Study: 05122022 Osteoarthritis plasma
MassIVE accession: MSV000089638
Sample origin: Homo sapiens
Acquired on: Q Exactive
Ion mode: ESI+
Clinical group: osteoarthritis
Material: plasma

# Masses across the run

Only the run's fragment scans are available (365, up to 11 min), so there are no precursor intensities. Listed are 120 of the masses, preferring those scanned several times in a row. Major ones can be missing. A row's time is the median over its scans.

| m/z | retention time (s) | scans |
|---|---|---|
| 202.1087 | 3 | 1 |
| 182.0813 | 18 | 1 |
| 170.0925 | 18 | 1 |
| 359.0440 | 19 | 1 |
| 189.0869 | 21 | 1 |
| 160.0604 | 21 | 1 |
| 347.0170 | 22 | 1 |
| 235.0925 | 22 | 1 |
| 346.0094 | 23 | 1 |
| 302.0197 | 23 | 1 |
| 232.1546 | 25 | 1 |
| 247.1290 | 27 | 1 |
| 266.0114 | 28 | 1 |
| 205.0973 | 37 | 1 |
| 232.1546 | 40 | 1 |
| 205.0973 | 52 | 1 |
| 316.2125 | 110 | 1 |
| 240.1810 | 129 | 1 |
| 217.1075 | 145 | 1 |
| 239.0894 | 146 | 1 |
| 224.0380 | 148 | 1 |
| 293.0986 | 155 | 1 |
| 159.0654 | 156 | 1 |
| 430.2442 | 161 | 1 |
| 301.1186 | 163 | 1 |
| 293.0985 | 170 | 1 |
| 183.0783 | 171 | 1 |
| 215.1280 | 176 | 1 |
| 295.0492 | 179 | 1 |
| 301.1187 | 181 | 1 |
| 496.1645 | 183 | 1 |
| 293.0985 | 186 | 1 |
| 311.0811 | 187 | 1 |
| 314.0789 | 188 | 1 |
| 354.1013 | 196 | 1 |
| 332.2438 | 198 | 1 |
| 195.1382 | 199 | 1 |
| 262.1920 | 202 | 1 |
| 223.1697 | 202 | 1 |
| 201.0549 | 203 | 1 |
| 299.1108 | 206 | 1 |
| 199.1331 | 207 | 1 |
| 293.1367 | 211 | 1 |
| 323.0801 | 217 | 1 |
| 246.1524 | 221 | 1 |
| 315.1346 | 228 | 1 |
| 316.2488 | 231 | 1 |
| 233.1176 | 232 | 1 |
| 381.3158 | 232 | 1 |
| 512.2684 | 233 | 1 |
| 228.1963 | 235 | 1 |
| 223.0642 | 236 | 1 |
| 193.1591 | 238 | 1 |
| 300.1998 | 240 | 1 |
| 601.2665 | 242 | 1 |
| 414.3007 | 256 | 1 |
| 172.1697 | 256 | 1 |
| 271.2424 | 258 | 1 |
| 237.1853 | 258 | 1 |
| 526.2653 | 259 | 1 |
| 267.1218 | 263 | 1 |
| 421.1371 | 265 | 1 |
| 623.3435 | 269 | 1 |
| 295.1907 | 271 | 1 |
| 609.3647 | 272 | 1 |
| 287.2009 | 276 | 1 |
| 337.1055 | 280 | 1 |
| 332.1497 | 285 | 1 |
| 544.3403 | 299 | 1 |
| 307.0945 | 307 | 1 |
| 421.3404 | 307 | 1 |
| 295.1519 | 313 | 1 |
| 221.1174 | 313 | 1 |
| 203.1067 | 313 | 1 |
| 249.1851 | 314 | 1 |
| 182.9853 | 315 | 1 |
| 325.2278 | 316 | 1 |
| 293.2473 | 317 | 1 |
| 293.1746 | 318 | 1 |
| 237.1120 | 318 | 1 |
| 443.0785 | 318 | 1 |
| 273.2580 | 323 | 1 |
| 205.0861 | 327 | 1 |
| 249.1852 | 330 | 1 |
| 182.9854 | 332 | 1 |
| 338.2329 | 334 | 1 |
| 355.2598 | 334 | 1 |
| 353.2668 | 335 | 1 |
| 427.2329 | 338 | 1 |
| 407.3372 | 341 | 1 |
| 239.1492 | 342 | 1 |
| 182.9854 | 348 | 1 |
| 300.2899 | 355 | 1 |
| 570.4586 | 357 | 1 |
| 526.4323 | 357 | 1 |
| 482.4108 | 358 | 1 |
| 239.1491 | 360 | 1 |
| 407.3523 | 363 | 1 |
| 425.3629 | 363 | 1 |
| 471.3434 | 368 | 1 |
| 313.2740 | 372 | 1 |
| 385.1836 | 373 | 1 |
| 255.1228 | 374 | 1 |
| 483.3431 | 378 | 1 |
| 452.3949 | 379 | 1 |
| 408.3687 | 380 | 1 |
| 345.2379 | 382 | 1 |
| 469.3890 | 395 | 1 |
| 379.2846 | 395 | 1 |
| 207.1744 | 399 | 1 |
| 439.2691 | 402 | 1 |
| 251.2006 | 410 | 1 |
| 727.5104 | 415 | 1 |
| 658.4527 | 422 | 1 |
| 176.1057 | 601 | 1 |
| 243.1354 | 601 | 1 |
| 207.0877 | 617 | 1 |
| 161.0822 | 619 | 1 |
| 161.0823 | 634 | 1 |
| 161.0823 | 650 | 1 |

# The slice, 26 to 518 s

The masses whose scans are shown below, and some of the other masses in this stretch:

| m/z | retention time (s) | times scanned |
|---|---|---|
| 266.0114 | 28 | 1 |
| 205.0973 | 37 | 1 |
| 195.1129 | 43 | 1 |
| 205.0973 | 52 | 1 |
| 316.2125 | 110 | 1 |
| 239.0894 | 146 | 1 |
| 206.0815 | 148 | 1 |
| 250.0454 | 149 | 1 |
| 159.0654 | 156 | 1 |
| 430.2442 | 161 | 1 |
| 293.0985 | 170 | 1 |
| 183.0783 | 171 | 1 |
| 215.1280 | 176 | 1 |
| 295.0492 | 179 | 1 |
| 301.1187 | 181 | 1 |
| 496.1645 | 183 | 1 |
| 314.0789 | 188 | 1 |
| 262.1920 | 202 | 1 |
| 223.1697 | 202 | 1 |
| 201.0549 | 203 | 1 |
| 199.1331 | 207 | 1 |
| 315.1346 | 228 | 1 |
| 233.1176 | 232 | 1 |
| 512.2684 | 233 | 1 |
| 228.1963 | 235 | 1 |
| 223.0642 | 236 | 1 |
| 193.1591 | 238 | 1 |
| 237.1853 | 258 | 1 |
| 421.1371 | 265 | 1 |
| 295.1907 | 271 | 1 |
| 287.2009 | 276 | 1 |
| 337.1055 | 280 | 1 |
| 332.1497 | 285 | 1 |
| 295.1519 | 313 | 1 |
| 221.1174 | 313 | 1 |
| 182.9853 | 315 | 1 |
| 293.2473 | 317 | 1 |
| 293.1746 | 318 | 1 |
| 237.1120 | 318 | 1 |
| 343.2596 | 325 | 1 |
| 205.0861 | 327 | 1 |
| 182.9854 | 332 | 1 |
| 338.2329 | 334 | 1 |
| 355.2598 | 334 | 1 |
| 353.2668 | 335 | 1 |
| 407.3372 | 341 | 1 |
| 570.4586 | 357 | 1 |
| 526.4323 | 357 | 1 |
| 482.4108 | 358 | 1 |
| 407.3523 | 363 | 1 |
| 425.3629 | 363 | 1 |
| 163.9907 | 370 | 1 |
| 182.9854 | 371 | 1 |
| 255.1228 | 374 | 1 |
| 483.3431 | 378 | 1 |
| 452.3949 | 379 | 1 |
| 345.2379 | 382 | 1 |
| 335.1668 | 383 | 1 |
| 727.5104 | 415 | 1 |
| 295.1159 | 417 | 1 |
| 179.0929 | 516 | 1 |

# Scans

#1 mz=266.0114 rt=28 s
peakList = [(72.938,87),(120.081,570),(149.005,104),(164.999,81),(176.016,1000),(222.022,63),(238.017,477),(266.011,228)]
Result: Reads as iron adduct ion (FeC10H12NO4+). This scan alone may not settle the call. (p = 0.72)

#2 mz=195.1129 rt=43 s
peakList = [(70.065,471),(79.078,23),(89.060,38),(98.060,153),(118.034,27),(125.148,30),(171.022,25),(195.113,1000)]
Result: [M+H]+ of C10H14N2O2; a weak lead is O=C1C2CCCN2C(=O)C2CCCN12 or something close to it. (p = 0.61). Class: Carboxylic acids and derivatives.
Annotated peaks: 70.065 C4H8N+ | 98.060 C5H8NO+ (C5H7NO lost) | 195.113 C10H15N2O2+ precursor

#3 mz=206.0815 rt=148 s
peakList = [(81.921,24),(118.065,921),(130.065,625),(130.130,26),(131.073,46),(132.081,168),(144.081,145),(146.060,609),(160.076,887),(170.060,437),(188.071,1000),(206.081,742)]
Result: Putatively Indolelactic acid (C11H11NO3, [M+H]+): c12ccccc1c(CC(O)C(=O)O)c[nH]2. (Organoheterocyclic compounds > Indoles and derivatives).
Annotated peaks: 118.065 C8H8N+ (C3H4O3 lost) | 130.065 C9H8N+ indolylmethyl (quinolinium) | 132.081 C9H10N+ (C2H2O3 lost) | 144.081 C10H10N+ (CH2O3 lost) | 146.060 C9H8NO+ (C2H4O2 lost) | 160.076 C10H10NO+ (CH2O2 lost) | 170.060 C11H8NO+ (2 H2O lost) | 188.071 C11H10NO2+ (H2O lost) | 206.081 C11H12NO3+ precursor

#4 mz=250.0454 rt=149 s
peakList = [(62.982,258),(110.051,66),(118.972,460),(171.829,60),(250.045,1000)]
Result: Elutes with scan 3, and the two masses fit one molecule, C11H11NO3, as [M+H]+ there and [M+2Na-H]+ here. From this scan alone: Reads as inorganic or metal-containing ion. (p = 0.65)

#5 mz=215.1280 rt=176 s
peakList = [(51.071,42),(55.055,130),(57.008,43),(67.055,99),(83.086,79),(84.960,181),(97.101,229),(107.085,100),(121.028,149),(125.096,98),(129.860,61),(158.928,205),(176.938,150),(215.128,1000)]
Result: Ion formula C11H19O4+; adduct and structure open. This scan alone may not settle the call.

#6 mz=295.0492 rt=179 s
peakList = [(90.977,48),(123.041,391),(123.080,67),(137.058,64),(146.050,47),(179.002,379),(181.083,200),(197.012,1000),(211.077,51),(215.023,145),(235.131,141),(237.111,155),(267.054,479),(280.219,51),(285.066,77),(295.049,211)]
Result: Reads as metal adduct ion. This scan alone may not settle the call. (p = 0.82)

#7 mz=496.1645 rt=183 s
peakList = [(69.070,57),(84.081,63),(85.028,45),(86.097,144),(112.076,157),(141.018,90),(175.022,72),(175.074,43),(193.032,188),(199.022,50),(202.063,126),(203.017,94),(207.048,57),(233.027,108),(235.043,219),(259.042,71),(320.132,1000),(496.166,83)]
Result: Candidate ion formulas, none certain: C23H30NO9S+, score 0.76. Assuming C23H30NO9S+: assigned ions: 320.132 C17H22NO3S+, 259.042 C14H11O3S+, 235.043 C12H11O3S+, 233.027 C12H9O3S+, 207.048 C11H11O2S+, 203.017 C11H7O2S+, 199.022 C12H7OS+, 193.032 C10H9O2S+, 175.022 C10H7OS+, 141.018 C6H5O4+, 112.076 C6H10NO+, 86.097 C5H12N+, 85.028 C4H5O2+, 84.081 C5H10N+, 69.070 C5H9+. Mass differences fit C6H8O6 to 320.132.

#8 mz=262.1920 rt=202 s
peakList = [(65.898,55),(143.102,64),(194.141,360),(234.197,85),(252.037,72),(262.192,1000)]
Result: Candidate ion formulas, none certain: C15H24N3O+, score 0.21. Mass differences fit CO to 234.197.

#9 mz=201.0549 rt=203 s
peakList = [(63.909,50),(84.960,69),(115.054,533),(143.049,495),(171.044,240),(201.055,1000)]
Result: Ion formula C12H9O3+; adduct and structure open. (p = 1.00). Class: Benzodioxoles.
Annotated peaks: 115.054 C9H7+ (C3H2O3 lost) | 143.049 C10H7O+ (C2H2O2 lost) | 171.044 C11H7O2+ (CH2O lost) | 201.055 C12H9O3+ precursor

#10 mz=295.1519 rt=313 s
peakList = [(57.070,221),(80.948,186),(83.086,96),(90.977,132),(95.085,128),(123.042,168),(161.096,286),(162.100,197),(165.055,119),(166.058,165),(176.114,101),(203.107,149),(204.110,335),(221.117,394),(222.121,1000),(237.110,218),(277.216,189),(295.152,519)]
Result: Fragments with one fitting formula: 95.085 C7H11+, 83.086 C6H11+, 57.070 C4H9+.

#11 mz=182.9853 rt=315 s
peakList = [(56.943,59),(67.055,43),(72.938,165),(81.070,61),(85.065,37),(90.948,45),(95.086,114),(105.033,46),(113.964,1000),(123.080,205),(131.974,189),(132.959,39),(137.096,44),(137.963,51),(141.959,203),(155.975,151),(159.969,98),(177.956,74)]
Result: Reads as inorganic or metal-containing ion. (p = 0.80)

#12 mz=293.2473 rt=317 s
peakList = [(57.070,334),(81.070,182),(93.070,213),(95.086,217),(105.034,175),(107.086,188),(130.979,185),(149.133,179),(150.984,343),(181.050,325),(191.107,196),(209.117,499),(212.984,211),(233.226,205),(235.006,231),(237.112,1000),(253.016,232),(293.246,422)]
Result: Mass differences fit C2H4O2 to 233.226. Fragments with one fitting formula: 149.133 C11H17+, 107.086 C8H11+, 95.086 C7H11+, 93.070 C7H9+, 81.070 C6H9+, 57.070 C4H9+.

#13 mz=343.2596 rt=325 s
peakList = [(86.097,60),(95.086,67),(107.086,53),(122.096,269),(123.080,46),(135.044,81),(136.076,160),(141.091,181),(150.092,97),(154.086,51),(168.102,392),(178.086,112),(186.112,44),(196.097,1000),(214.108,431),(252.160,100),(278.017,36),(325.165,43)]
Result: C18H35N2O4+; most likely C18H31NO4 as [M+NH4]+. No structure assigned. (p = 0.97).
Annotated peaks: 86.097 C5H12N+ | 95.086 C7H11+ | 107.086 C8H11+ | 122.096 C8H12N+ | 123.080 C8H11O+ | 135.044 C8H7O2+ | 136.076 C8H10NO+ | 141.091 C8H13O2+ | 150.092 C9H12NO+ | 154.086 C8H12NO2+ | 168.102 C9H14NO2+ | 178.086 C10H12NO2+ | 186.112 C9H16NO3+ | 214.108 C10H16NO4+

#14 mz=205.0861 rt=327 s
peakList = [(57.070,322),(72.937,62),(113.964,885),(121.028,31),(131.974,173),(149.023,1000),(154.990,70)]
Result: Likely Monobutyl phthalate, CCCCOC(=O)c1ccccc1C(=O)O (C12H14O4, [M+H-H2O]+). (p = 0.74). Class: Benzene and substituted derivatives.
Ranked candidates for C12H14O4 [M+H-H2O]+: Monobutyl phthalate, CCCCOC(=O)c1ccccc1C(=O)O: 74% | other: 26%
Annotated peaks: 57.070 C4H9+ | 149.023 C8H5O3+ (C4H8 lost)

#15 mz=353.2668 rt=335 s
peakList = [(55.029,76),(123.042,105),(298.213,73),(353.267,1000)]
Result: Tentative composition C19H38NaO4+. (p = 0.54).
Annotated peaks: 123.042 C5H8NaO2+ | 353.267 C19H38NaO4+ precursor

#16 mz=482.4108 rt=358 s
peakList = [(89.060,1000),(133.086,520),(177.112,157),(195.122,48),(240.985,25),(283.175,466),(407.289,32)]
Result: Fragments with one fitting formula: 133.086 C6H13O3+, 89.060 C4H9O2+.

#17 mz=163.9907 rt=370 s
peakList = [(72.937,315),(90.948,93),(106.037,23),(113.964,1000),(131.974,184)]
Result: Reads as inorganic or metal-containing ion. (p = 0.80)

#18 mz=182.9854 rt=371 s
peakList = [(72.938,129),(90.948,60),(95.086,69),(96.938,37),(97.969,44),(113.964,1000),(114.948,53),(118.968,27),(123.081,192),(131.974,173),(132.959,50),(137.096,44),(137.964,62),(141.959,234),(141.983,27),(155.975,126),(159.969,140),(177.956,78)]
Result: Reads as inorganic or metal-containing ion. (p = 0.80)

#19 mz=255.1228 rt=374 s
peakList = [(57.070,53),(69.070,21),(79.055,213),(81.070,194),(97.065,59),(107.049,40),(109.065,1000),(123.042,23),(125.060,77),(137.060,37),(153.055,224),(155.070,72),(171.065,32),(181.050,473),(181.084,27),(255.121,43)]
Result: C13H19O5+; most likely C13H18O5 as [M+H]+. No structure assigned. (p = 0.81).
Annotated peaks: 57.070 C4H9+ | 79.055 C6H7+ | 81.070 C6H9+ | 97.065 C6H9O+ | 107.049 C7H7O+ | 109.065 C7H9O+ | 125.060 C7H9O2+ | 153.055 C8H9O3+ | 155.070 C8H11O3+ | 181.050 C9H9O4+ (C4H10O lost) | 255.121 C13H19O5+ precursor

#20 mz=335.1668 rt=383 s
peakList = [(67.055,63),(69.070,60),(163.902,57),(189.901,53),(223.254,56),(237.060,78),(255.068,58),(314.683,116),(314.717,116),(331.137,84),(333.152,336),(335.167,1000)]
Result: Fragments with one fitting formula: 69.070 C5H9+, 67.055 C5H7+.

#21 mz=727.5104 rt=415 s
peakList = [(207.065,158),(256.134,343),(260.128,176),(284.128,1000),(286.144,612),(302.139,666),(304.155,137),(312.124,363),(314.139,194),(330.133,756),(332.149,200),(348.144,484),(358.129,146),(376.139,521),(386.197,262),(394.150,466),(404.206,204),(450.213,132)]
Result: Candidate ion formulas, none certain: C39H71N2O10+, score 0.36.

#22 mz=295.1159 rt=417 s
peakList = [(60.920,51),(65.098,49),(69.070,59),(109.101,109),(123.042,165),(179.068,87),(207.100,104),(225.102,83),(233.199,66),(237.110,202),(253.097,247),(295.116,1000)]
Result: Tentative composition C13H20NaO6+. (p = 0.72).
Ranked candidates for C13H20O6 [M+Na]+: CC(C)CC1OC(=O)C(C(C)C)OC(=O)COC1=O (in silico): 12% | CC(C)CC1OC(=O)COC(=O)C(C(C)C)OC1=O (in silico): 5% | other: 83%
Annotated peaks: 69.070 C5H9+ | 109.101 C8H13+ | 123.042 C5H8NaO2+ | 179.068 C8H12NaO3+ | 207.100 C10H16NaO3+ (C3H4O3 lost) | 237.110 C11H18NaO4+ (C2H2O2 lost) | 295.116 C13H20NaO6+ precursor

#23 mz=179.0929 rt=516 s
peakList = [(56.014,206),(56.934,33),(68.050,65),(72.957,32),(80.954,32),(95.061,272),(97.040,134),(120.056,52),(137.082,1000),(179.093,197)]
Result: C8H11N4O+; most likely C8H10N4O as [M+H]+. No structure assigned. (p = 0.88).
Annotated peaks: 56.014 C2H2NO+ | 68.050 C4H6N+ | 95.061 C5H7N2+ (C3H4N2O lost) | 97.040 C4H5N2O+ (C4H6N2 lost) | 120.056 C6H6N3+ (C2H5NO lost) | 137.082 C6H9N4+ (C2H2O lost) | 179.093 C8H11N4O+ precursor

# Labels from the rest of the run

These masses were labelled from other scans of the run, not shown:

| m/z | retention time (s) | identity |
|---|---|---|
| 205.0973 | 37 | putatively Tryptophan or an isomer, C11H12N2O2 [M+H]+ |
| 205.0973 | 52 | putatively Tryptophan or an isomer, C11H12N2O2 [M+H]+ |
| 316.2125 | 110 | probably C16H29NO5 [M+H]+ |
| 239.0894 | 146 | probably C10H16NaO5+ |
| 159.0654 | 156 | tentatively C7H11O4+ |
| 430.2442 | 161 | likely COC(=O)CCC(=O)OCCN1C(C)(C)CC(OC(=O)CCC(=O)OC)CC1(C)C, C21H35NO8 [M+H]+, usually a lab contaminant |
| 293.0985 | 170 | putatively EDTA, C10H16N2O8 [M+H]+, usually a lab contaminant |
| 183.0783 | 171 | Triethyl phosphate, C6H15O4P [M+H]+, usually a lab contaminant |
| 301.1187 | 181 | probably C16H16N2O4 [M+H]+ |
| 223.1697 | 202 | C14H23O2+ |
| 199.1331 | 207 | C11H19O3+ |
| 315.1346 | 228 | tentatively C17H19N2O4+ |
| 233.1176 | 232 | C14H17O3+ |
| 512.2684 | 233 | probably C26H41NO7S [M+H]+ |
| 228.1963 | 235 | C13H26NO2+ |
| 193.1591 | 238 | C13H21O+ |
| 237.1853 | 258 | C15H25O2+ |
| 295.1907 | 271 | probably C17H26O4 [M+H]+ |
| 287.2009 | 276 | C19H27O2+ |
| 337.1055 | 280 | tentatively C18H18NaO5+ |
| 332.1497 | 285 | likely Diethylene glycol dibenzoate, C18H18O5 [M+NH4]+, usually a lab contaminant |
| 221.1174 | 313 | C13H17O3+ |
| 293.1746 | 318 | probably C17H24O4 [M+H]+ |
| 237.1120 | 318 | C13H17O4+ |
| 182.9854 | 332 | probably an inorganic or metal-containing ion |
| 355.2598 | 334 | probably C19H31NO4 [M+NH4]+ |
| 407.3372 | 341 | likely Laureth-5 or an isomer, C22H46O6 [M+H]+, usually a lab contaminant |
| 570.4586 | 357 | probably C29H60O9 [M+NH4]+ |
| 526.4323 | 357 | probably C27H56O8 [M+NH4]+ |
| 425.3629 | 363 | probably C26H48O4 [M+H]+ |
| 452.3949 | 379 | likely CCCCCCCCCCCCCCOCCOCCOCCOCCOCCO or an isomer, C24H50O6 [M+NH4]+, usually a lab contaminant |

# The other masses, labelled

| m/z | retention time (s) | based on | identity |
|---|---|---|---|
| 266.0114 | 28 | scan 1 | probably an iron adduct ion |
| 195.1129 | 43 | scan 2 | tentatively O=C1C2CCCN2C(=O)C2CCCN12 or an isomer, C10H14N2O2 [M+H]+ |
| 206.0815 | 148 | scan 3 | putatively Indolelactic acid, C11H11NO3 [M+H]+ |
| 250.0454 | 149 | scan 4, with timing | probably [M+2Na-H]+ of the molecule that gives 206.0815 (putatively Indolelactic acid) |
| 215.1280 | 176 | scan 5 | probably C11H19O4+ |
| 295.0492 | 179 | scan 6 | probably a metal adduct ion |
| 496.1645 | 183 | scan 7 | unknown |
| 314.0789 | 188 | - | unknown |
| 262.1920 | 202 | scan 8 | unknown |
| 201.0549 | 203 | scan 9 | C12H9O3+ |
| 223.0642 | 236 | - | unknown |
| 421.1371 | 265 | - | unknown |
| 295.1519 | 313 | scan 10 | unknown |
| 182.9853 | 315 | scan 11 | probably an inorganic or metal-containing ion |
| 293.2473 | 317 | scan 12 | unknown |
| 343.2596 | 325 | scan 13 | probably C18H31NO4 [M+NH4]+ |
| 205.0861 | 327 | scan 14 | likely Monobutyl phthalate, C12H14O4 [M+H-H2O]+, usually a lab contaminant |
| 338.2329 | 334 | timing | probably [M+H]+ of the molecule that gives 355.2598 (C19H31NO4) |
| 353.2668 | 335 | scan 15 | tentatively C19H38NaO4+ |
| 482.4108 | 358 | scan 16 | unknown |
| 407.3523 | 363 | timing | probably [M+H-H2O]+ of the molecule that gives 425.3629 (C26H48O4) |
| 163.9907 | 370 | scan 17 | probably an inorganic or metal-containing ion |
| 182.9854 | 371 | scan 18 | probably an inorganic or metal-containing ion |
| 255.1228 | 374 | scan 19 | probably C13H18O5 [M+H]+ |
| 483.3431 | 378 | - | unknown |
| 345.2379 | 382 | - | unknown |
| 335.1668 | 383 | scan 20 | unknown |
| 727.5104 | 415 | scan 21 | unknown |
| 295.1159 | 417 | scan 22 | tentatively C13H20NaO6+ |
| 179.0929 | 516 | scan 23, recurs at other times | probably C8H10N4O [M+H]+ (perhaps background, or a peak's tail) |

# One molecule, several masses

- At 148 s, 2 masses probably come from one molecule, putatively Indolelactic acid (C11H11NO3): 206.0815 [M+H]+ and 250.0454 [M+2Na-H]+.
- At 334 s, 2 masses probably come from one molecule, C19H31NO4: 355.2598 [M+NH4]+ and 338.2329 [M+H]+.
- At 363 s, 2 masses probably come from one molecule, C26H48O4: 425.3629 [M+H]+ and 407.3523 [M+H-H2O]+.